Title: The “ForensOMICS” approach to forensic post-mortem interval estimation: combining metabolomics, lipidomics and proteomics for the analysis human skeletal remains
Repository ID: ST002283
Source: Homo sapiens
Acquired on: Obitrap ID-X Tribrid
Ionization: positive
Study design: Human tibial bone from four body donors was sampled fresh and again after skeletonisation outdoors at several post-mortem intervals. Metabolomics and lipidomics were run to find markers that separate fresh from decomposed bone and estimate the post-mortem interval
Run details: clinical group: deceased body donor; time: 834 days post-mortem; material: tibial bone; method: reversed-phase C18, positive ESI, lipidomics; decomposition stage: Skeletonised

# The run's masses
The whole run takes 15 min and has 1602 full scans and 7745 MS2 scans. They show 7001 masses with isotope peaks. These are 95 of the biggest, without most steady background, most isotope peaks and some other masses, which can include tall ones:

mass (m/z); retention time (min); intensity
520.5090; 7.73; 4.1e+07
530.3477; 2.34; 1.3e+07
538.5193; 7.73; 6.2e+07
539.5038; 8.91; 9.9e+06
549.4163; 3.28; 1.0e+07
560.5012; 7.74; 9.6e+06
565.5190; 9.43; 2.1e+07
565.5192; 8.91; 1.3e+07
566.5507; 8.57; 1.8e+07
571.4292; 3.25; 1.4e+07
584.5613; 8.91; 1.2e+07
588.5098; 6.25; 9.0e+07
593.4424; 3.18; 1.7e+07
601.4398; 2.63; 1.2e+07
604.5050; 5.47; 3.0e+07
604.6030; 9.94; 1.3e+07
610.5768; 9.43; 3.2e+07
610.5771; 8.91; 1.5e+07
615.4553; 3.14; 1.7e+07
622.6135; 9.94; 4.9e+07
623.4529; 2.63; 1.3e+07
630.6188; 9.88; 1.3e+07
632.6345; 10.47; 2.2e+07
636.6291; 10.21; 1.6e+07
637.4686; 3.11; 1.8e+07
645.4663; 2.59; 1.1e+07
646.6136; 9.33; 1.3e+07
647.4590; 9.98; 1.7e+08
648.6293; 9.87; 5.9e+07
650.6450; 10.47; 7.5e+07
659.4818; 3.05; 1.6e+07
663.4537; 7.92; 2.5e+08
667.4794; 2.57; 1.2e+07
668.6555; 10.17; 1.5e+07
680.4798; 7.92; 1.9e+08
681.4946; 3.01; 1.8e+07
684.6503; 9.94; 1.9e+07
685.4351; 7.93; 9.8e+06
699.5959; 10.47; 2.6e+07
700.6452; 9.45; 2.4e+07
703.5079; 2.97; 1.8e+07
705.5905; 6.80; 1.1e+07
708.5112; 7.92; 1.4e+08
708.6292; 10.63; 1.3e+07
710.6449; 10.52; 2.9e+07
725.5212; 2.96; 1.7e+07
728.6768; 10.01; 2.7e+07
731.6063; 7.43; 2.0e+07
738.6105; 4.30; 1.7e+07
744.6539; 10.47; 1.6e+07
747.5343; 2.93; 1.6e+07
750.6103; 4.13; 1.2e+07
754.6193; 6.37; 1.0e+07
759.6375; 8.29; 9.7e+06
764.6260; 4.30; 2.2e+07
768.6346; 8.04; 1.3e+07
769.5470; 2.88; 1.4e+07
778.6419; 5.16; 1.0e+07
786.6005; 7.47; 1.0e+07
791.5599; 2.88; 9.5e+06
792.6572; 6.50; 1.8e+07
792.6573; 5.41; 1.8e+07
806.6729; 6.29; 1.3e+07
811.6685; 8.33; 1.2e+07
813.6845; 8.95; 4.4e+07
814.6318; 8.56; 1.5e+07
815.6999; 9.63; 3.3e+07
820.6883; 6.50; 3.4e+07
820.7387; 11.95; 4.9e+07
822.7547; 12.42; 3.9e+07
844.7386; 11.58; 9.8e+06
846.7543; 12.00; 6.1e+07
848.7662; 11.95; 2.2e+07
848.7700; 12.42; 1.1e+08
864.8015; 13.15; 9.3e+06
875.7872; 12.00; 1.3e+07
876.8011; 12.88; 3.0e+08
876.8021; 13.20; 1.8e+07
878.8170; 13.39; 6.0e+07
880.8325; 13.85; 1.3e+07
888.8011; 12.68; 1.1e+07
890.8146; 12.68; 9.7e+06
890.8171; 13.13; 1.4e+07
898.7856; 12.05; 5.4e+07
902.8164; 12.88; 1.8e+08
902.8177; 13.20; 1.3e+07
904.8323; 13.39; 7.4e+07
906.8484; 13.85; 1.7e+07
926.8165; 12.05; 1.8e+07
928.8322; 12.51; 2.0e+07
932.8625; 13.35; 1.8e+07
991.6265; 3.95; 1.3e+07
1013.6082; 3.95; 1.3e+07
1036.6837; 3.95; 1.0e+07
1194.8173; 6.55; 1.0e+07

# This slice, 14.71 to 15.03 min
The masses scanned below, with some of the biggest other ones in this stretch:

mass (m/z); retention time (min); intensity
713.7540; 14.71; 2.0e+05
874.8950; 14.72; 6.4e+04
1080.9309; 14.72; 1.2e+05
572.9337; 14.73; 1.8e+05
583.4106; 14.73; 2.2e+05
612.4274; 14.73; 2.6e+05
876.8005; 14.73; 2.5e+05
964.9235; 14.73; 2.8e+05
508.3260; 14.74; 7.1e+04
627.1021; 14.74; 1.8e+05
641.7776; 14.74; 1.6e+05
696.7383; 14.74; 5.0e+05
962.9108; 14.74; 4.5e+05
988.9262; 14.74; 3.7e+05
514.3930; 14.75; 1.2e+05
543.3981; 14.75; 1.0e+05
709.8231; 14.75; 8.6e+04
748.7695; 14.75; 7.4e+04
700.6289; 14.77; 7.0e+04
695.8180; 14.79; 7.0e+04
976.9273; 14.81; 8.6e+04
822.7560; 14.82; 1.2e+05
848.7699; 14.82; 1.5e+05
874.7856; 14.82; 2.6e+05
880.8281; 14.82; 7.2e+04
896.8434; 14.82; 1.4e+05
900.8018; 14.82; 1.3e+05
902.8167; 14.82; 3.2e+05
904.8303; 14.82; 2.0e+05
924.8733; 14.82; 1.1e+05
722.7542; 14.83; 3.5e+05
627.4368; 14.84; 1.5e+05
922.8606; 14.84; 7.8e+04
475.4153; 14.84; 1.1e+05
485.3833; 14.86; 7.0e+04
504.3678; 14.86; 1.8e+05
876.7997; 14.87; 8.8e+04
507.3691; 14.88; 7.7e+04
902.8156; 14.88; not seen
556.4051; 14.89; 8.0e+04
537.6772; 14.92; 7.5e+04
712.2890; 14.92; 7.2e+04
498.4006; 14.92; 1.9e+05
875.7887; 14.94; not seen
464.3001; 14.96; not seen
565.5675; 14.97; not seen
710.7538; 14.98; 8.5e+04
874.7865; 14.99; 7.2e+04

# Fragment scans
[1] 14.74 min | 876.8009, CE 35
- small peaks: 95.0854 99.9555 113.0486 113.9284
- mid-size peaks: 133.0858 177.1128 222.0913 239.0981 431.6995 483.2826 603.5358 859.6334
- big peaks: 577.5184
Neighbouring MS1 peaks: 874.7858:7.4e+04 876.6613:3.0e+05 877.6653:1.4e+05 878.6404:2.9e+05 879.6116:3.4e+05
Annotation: Lipid: TG 52:2 (C55H102O6, [M+NH4]+).
Annotated peaks:
- 603.5358 = C39H71O4+
- 577.5184 = C37H69O4+
- 95.0854 = C7H11+

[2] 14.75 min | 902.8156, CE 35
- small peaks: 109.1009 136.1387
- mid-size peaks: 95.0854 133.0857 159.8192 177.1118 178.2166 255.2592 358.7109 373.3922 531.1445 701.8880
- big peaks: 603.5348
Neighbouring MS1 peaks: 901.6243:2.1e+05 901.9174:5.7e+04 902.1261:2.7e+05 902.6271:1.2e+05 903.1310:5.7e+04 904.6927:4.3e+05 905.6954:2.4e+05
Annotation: Lipid: TG 54:3 (C57H104O6, [M+NH4]+). Sum composition; the individual chains are not resolved.
Annotated peaks:
- 603.5348 = C39H71O4+
- 109.1009 = C8H13+
- 95.0854 = C7H11+

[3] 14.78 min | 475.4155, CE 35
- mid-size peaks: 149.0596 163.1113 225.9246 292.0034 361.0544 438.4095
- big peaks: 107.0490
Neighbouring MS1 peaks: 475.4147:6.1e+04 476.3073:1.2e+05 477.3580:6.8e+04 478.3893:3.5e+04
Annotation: Ion C31H55O3+, likely [M+H]+ of C31H54O3; structure open. Estimated probability 0.93.
Annotated peaks:
- 163.1113 = C11H15O+
- 149.0596 = C9H9O2+
- 107.0490 = C7H7O+
Ranked candidates for C31H54O3 [M+H]+:
- octadecyl 3-(3-tert-butyl-4-hydroxyphenyl)propanoate, CCCCCCCCCCCCCCCCCCOC(=O)CCc1ccc(O)c(C(C)(C)C)c1: 0.48
- none of these: 0.52

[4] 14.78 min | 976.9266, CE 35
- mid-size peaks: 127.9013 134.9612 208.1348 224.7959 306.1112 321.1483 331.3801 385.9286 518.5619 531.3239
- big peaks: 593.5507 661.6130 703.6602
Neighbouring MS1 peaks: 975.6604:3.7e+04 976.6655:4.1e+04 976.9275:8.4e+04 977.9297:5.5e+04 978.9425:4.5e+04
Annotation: Composition C62H122NO6+; not identified further. Estimated probability 1.00. Class: Glycerolipids.
Annotated peaks:
- 703.6602 = C46H87O4+
- 661.6130 = C43H81O4+
- 593.5507 = C38H73O4+

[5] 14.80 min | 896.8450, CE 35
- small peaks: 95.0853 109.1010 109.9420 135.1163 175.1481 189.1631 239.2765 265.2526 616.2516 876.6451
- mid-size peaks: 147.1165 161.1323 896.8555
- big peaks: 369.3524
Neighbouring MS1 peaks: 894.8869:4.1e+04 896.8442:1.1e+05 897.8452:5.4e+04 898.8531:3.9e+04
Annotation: Fragments with one fitting formula: 161.1323 C12H17+, 147.1165 C11H15+, 135.1163 C10H15+, 109.1010 C8H13+, 95.0853 C7H11+.

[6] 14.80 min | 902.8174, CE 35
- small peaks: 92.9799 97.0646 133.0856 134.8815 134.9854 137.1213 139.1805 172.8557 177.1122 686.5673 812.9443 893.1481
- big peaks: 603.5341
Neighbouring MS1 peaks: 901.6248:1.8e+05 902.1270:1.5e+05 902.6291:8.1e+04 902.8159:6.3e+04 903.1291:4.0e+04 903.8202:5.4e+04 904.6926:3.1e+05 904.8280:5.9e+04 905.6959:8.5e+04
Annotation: Best ion formula, uncertain: C57H108NO6+.
Annotated peaks:
- 603.5341 = C39H71O4+
- 97.0646 = C6H9O+

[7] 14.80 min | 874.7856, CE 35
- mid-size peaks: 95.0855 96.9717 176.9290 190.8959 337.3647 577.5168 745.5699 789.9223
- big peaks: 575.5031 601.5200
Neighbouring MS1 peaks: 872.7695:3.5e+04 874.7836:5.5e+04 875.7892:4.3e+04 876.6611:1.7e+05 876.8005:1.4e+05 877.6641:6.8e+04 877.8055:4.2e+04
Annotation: Lipid: TG 52:3 (C55H100O6, [M+NH4]+).
Annotated peaks:
- 601.5200 = C39H69O4+
- 577.5168 = C37H69O4+
- 575.5031 = C37H67O4+
- 95.0855 = C7H11+

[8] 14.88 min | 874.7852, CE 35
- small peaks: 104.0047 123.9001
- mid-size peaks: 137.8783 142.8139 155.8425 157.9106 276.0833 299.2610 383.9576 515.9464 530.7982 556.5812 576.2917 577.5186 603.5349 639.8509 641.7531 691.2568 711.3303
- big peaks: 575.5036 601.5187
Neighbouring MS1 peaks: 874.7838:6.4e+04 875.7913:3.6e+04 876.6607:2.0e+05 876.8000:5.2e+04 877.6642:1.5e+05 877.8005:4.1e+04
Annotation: Level 3: TG 52:3 | C55H100O6 | [M+NH4]+.
Annotated peaks:
- 603.5349 = C39H71O4+
- 601.5187 = C39H69O4+
- 577.5186 = C37H69O4+
- 575.5036 = C37H67O4+
- 556.5812 = C39H74N+
- 299.2610 = C21H33N+•

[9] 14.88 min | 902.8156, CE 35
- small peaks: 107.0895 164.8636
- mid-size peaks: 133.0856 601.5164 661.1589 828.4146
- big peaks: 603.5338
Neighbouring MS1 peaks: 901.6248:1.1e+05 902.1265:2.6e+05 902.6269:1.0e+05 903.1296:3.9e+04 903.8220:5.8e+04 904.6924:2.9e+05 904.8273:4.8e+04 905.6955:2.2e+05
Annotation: [M+NH4]+ of TG 54:3, C57H104O6 (rule-based lipid annotation).
Annotated peaks:
- 603.5338 = C39H71O4+
- 601.5164 = C39H69O4+

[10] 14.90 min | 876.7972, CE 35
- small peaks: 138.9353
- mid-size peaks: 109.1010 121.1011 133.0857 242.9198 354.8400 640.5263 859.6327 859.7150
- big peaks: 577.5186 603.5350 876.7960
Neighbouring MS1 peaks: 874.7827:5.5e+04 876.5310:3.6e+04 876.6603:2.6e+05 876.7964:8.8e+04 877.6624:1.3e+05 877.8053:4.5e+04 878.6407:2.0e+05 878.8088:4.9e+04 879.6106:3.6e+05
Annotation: Ion C55H106NO6+, likely [M+NH4]+ of C55H102O6; structure open. Estimated probability 0.91.
Annotated peaks:
- 876.7960 = C55H106NO6+ precursor
- 603.5350 = C39H71O4+
- 577.5186 = C37H69O4+
- 121.1011 = C9H13+
- 109.1010 = C8H13+

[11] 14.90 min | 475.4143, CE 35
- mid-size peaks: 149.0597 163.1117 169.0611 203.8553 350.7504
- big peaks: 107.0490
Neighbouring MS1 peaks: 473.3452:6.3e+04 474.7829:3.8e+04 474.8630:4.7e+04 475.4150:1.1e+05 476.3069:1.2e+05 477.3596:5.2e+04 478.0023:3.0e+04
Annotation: Ion C31H55O3+, likely [M+H]+ of C31H54O3; structure open. Estimated probability 0.94. Class: Fatty Acyls.
Annotated peaks:
- 163.1117 = C11H15O+
- 149.0597 = C9H9O2+
- 107.0490 = C7H7O+
Ranked candidates for C31H54O3 [M+H]+:
- octadecyl 3-(3-tert-butyl-4-hydroxyphenyl)propanoate, CCCCCCCCCCCCCCCCCCOC(=O)CCc1ccc(O)c(C(C)(C)C)c1: 0.53
- tetradecyl 3-(3,5-ditert-butyl-4-hydroxyphenyl)propanoate, CCCCCCCCCCCCCCOC(=O)CCc1cc(C(C)(C)C)c(O)c(C(C)(C)C)c1: 0.04
- none of these: 0.43

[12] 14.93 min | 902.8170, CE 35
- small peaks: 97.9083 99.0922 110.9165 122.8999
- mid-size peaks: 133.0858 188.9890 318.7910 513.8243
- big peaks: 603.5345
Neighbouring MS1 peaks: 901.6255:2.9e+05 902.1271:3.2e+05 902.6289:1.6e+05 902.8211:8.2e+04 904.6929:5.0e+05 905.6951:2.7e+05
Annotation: Best ion formula, uncertain: C57H108NO6+.
Annotated peaks:
- 603.5345 = C39H71O4+

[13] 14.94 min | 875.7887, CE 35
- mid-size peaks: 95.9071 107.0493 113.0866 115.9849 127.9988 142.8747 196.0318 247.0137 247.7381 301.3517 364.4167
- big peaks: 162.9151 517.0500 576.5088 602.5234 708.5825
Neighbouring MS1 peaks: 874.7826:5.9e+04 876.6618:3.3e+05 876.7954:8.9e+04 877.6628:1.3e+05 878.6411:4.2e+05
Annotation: Best ion formula, uncertain: C55H104NO6+. The selected precursor is its M+1 isotope peak.

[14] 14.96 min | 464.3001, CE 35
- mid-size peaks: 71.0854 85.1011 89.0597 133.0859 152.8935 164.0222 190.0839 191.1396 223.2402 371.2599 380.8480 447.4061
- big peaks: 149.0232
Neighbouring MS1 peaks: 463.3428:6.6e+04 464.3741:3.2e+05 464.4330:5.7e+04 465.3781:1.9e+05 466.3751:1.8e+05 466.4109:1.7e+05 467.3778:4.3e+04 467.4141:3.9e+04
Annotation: Best ion formula, uncertain: C26H42NO6+. Estimated probability 0.74.
Annotated peaks:
- 149.0232 = C8H5O3+
- 85.1011 = C6H13+
- 71.0854 = C5H11+

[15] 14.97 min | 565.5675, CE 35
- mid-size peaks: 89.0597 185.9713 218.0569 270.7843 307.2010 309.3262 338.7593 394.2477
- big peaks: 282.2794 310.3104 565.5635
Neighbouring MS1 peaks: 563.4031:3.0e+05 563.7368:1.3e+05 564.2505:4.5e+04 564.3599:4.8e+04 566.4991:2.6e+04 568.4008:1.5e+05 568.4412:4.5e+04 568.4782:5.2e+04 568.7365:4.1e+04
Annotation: Best ion formula, uncertain: C36H73N2O2+. Estimated probability 0.81.
Annotated peaks:
- 565.5635 = C36H73N2O2+ precursor
- 310.3104 = C20H40NO+
- 309.3262 = C20H41N2+
- 282.2794 = C18H36NO+
Ranked candidates for C36H72N2O2 [M+H]+:
- N-[2-(hexadecanoylamino)ethyl]octadecanamide, CCCCCCCCCCCCCCCCCC(=O)NCCNC(=O)CCCCCCCCCCCCCCC: 0.22
- N-[4-(hexadecanoylamino)butyl]hexadecanamide, CCCCCCCCCCCCCCCC(=O)NCCCCNC(=O)CCCCCCCCCCCCCCC: 0.10
- 2-[2-(hexadecanoylamino)ethyl]octadecanamide, CCCCCCCCCCCCCCCCC(CCNC(=O)CCCCCCCCCCCCCCC)C(N)=O: 0.03
- none of these: 0.65

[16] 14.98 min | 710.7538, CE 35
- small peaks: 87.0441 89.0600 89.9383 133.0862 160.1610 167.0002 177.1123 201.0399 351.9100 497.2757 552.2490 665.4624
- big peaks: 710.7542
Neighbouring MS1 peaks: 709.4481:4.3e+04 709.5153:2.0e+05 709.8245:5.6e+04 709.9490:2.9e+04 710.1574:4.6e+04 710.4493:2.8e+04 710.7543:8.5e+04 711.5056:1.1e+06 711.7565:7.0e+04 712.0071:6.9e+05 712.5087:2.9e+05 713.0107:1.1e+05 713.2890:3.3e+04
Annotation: Fragments with one fitting formula: 89.0600 C4H9O2+, 87.0441 C4H7O2+. Possible markers: 89.0600 (polyethylene glycol unit).

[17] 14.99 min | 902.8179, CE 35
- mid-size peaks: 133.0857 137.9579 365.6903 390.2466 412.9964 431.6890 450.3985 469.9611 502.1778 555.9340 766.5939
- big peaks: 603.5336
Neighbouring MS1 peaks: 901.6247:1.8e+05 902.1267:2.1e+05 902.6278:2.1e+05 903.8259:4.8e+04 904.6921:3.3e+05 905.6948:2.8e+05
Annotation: Lipid: TG 54:3 (C57H104O6, [M+NH4]+).
Annotated peaks:
- 603.5336 = C39H71O4+

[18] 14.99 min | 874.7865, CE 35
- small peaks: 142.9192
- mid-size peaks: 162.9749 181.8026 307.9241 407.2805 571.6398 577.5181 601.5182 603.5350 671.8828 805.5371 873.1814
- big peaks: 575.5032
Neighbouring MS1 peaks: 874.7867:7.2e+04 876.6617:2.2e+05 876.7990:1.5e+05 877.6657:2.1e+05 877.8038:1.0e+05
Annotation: triacylglycerol; TG 52:3; C55H100O6; [M+NH4]+.
Annotated peaks:
- 603.5350 = C39H71O4+
- 601.5182 = C39H69O4+
- 577.5181 = C37H69O4+
- 575.5032 = C37H67O4+

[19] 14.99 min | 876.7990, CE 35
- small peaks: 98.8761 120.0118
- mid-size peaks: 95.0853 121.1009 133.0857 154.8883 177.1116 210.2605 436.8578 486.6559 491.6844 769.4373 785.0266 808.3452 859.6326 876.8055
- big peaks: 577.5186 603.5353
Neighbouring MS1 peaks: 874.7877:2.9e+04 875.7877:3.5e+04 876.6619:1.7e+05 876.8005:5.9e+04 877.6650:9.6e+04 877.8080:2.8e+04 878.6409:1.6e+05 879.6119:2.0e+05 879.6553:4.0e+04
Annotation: Ion C55H106NO6+, likely [M+NH4]+ of C55H102O6; structure open. Estimated probability 0.99. Class: Glycerolipids.
Annotated peaks:
- 876.8055 = C55H106NO6+ precursor
- 603.5353 = C39H71O4+
- 577.5186 = C37H69O4+
- 121.1009 = C9H13+
- 95.0853 = C7H11+

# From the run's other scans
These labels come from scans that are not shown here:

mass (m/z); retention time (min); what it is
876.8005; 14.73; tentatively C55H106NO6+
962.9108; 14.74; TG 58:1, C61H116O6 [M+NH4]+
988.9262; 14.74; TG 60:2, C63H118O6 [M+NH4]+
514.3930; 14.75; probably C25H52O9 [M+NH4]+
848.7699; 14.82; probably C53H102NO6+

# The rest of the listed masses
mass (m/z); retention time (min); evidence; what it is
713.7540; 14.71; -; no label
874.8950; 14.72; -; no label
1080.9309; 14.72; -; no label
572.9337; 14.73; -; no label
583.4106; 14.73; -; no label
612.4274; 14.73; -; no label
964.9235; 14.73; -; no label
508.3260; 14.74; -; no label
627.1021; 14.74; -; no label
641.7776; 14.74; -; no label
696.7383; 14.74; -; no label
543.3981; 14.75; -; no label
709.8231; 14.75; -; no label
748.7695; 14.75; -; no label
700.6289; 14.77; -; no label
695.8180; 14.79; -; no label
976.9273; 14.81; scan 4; C62H122NO6+
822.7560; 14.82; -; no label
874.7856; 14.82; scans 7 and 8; TG 52:3, C55H100O6 [M+NH4]+
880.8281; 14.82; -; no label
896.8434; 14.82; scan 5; no label
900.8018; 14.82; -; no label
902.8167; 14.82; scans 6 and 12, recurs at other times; tentatively C57H108NO6+ (perhaps background, or a peak's tail)
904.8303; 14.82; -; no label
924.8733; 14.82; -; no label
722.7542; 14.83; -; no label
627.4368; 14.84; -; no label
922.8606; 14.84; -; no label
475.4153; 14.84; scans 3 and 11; probably C31H54O3 [M+H]+
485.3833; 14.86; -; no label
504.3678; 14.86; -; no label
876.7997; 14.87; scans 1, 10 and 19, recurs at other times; TG 52:2, C55H102O6 [M+NH4]+ (perhaps background, or a peak's tail)
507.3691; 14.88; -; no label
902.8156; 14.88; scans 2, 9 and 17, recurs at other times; TG 54:3, C57H104O6 [M+NH4]+ (not in the survey scan, so doubtful) (perhaps background, or a peak's tail)
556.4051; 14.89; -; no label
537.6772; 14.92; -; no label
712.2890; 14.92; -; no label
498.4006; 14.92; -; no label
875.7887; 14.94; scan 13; perhaps an isotope peak of C55H104NO6+ (not in the survey scan, so doubtful)
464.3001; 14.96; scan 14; tentatively C26H42NO6+ (not in the survey scan, so doubtful)
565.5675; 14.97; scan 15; tentatively C36H73N2O2+ (not in the survey scan, so doubtful)
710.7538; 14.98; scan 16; no label
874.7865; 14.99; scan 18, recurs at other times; TG 52:3, C55H100O6 [M+NH4]+ (perhaps background, or a peak's tail)